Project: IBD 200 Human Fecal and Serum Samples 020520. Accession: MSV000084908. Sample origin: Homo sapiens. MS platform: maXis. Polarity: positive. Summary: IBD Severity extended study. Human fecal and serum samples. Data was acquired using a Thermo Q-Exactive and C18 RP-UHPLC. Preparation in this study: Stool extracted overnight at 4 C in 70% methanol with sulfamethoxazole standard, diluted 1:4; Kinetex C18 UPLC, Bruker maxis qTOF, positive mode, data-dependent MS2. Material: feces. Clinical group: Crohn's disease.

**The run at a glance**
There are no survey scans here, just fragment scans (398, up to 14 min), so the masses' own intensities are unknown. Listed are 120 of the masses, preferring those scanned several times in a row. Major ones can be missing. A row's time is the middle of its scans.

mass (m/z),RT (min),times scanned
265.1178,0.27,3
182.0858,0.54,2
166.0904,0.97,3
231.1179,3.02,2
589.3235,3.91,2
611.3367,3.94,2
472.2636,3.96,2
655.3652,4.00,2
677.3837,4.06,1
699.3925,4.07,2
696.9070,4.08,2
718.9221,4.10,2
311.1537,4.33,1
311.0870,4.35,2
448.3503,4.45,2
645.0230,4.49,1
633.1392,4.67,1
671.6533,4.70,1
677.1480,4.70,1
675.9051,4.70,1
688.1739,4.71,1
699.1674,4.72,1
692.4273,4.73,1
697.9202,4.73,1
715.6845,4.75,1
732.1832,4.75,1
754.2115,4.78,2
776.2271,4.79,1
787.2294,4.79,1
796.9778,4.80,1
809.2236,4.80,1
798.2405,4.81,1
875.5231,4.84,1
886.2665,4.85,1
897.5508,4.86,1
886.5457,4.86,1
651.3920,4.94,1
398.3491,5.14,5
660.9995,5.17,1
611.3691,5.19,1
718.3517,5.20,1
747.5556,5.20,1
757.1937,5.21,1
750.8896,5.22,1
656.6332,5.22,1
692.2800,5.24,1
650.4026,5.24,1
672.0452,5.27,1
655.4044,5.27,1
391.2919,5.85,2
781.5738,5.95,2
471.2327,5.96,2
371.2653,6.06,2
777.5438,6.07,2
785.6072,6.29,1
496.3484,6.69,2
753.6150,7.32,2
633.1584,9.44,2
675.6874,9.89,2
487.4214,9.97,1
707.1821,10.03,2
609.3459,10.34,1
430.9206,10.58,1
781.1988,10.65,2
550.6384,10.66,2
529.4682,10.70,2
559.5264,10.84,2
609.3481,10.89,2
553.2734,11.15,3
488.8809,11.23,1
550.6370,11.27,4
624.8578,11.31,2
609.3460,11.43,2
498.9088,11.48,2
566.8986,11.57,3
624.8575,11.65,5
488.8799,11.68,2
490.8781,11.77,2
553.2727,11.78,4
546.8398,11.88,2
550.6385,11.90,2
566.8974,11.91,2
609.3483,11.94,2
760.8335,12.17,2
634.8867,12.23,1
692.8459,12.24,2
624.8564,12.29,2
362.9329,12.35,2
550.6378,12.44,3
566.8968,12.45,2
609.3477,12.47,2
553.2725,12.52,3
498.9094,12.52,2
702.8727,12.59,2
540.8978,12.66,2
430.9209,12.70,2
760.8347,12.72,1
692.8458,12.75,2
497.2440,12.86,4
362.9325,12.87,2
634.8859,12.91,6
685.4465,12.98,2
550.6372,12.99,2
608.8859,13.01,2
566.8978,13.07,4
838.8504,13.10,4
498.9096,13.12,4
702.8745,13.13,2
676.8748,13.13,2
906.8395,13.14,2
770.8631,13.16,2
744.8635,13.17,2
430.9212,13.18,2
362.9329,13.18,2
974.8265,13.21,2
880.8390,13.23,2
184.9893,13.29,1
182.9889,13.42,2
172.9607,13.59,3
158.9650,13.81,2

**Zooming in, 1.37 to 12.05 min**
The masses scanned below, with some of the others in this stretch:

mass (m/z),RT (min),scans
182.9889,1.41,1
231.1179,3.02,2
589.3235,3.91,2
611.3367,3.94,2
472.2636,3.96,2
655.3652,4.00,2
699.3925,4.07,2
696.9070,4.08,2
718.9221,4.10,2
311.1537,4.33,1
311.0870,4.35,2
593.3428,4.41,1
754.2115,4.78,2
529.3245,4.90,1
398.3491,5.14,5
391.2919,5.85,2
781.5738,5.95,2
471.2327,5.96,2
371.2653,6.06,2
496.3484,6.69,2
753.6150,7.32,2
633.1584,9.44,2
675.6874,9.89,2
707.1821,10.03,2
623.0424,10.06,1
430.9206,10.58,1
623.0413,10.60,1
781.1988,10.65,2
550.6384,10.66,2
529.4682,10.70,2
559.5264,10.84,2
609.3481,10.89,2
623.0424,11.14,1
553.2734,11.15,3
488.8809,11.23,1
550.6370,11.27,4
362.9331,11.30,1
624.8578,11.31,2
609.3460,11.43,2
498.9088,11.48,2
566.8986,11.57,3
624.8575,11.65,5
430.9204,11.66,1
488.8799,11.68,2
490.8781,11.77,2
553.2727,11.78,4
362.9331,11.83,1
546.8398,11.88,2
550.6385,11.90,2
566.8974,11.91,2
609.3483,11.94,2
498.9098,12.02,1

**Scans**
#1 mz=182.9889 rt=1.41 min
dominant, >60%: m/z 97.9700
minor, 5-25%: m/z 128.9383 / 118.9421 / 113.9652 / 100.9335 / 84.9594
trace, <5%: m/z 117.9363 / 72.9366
Likely inorganic or metal-containing ion.

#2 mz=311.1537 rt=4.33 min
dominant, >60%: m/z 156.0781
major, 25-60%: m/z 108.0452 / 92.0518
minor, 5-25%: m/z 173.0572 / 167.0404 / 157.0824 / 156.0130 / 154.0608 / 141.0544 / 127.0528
Best ion formula, uncertain: C19H20FN2O+. A better scan would help confirm this. Some main peaks are unassigned, so the spectrum may be mixed.

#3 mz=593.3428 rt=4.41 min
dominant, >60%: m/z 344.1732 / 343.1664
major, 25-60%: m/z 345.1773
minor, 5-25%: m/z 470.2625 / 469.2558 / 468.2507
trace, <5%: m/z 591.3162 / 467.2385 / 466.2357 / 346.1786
Ion C33H45N4O6+, likely [M+H]+ of C33H44N4O6; structure open.
Annotated peaks:
  m/z 470.2625 C26H36N3O5+
  m/z 469.2558 C28H37O6+
  m/z 344.1732 C22H22N3O+
Structure candidates for C33H44N4O6 [M+H]+, most likely first:
  CCC1=C(C)C(=O)NC1CC1=NC(=Cc2[nH]c(CC3NC(=O)C(CC)C3C)c(C)c2CCC(=O)O)C(CCC(=O)O)=C1C (in silico) 0.12
  CCC=C(C)C(Cc1[nH]c(C=C2N=C(CC3NC(=O)C(C)=C3CC)C(C)=C2CCC(=O)O)c(CCC(=O)O)c1C)NC=O 0.04
  not listed 0.84

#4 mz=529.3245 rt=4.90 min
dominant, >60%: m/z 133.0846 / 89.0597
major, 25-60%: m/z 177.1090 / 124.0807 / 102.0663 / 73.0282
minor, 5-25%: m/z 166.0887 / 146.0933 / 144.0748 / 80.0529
Best ion formula, uncertain: C24H49O12+.
Annotated peaks:
  m/z 89.0597 C4H9O2+
  m/z 73.0282 C3H5O2+

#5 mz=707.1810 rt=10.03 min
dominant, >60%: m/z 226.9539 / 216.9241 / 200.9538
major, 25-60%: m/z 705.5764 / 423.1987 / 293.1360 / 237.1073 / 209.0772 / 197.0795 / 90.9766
Best ion formula, uncertain: C30H36NaO18+. This ion alone may not settle the call.

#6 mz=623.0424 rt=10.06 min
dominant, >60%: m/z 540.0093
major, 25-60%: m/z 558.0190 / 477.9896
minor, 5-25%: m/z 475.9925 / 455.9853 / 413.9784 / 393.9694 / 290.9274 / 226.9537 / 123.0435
Likely inorganic or metal-containing ion. A better scan would help confirm this.

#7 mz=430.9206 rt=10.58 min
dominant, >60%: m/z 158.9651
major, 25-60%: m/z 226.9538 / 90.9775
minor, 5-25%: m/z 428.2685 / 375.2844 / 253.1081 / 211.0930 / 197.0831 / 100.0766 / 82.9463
Likely inorganic or metal-containing ion.

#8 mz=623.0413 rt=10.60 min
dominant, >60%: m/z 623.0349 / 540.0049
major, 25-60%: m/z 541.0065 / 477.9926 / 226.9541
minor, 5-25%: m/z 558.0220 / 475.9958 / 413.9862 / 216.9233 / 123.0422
Likely inorganic or metal-containing ion. A better scan would help confirm this.

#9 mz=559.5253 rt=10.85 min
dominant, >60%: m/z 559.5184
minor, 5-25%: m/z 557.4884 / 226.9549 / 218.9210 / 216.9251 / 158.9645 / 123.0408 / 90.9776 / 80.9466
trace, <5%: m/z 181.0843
Likely inorganic or metal-containing ion. A better scan would help confirm this.

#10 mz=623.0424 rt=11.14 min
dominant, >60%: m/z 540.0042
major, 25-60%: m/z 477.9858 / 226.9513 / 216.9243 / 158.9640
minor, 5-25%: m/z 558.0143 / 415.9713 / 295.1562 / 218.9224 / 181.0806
Likely inorganic or metal-containing ion. A better scan would help confirm this.

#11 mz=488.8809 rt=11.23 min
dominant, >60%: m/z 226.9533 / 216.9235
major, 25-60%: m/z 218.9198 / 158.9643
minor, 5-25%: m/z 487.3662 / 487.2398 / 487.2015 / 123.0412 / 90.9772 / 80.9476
Likely inorganic or metal-containing ion.

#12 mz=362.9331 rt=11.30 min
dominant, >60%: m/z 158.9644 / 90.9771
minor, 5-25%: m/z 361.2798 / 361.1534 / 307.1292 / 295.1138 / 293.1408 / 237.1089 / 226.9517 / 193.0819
Likely inorganic or metal-containing ion.

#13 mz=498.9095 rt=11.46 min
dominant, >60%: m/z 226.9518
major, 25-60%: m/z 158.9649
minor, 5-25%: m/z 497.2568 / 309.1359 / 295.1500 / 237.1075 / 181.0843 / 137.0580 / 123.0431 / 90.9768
Reads as salt cluster ion (C7H7O14Na8+).

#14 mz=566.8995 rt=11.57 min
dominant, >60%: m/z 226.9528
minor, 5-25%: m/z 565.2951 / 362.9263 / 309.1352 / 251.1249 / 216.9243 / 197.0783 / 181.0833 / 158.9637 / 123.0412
Likely inorganic or metal-containing ion. A better scan would help confirm this.

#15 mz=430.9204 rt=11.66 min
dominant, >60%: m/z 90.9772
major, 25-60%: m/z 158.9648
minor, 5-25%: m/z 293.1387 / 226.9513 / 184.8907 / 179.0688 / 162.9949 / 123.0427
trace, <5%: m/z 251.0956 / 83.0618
Reads as salt cluster ion (C6H6O12Na7+).

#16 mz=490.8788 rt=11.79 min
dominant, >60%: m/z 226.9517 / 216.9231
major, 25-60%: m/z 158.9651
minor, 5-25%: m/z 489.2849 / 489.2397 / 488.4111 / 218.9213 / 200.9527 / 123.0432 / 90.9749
Likely inorganic or metal-containing ion.

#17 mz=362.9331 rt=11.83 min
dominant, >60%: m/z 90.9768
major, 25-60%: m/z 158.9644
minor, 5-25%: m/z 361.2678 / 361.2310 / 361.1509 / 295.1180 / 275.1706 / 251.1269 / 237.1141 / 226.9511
Likely inorganic or metal-containing ion.

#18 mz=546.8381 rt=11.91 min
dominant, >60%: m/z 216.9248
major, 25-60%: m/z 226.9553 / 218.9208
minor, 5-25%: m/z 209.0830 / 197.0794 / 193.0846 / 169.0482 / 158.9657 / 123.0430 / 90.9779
Likely inorganic or metal-containing ion. A better scan would help confirm this.

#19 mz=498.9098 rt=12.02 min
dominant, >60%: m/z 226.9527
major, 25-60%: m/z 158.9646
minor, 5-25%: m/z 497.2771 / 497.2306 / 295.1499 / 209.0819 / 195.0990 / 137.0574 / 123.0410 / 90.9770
Likely inorganic or metal-containing ion. A better scan would help confirm this.

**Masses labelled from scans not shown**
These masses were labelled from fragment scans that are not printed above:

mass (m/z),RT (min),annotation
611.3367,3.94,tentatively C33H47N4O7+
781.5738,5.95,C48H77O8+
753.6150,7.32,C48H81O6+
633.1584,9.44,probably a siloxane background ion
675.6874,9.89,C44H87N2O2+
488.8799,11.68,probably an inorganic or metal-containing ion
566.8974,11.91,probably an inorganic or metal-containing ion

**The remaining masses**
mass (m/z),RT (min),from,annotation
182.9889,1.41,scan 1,probably an inorganic or metal-containing ion
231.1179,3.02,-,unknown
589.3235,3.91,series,"likely a PEG-type polymer or detergent, in a series with steps of C2H4O"
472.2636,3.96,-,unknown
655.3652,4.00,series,"likely a PEG-type polymer or detergent, in a series with steps of C2H4O"
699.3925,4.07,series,"likely a PEG-type polymer or detergent, in a series with steps of C2H4O"
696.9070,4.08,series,"likely a PEG-type polymer or detergent, in a series with steps of C2H4O"
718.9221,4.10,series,"likely a PEG-type polymer or detergent, in a series with steps of C2H4O"
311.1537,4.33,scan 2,tentatively C19H20FN2O+ (the spectrum may be mixed)
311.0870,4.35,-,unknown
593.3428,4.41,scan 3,probably C33H44N4O6 [M+H]+
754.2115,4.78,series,"likely a PEG-type polymer or detergent, in a series with steps of C2H4O"
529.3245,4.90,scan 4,tentatively C24H49O12+
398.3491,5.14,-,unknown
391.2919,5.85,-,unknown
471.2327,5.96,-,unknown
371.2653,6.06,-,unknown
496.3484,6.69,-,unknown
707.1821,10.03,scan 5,tentatively C30H36NaO18+
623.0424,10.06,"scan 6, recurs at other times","probably an inorganic or metal-containing ion (perhaps background, or a peak's tail)"
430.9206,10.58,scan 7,probably an inorganic or metal-containing ion
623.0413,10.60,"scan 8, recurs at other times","probably an inorganic or metal-containing ion (perhaps background, or a peak's tail)"
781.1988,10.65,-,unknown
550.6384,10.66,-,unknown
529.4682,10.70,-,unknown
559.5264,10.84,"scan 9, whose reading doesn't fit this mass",unknown
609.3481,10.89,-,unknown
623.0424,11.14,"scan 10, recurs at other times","probably an inorganic or metal-containing ion (perhaps background, or a peak's tail)"
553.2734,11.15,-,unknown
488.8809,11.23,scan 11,probably an inorganic or metal-containing ion
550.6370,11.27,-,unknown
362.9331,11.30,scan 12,probably an inorganic or metal-containing ion
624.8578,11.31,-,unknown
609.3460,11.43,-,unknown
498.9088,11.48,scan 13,probably a salt cluster ion
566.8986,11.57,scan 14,probably an inorganic or metal-containing ion
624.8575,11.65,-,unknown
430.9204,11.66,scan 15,probably a salt cluster ion
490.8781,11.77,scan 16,probably an inorganic or metal-containing ion
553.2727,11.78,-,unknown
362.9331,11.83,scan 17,probably an inorganic or metal-containing ion
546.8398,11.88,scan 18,probably an inorganic or metal-containing ion
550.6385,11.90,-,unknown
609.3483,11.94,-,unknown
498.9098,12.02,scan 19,probably an inorganic or metal-containing ion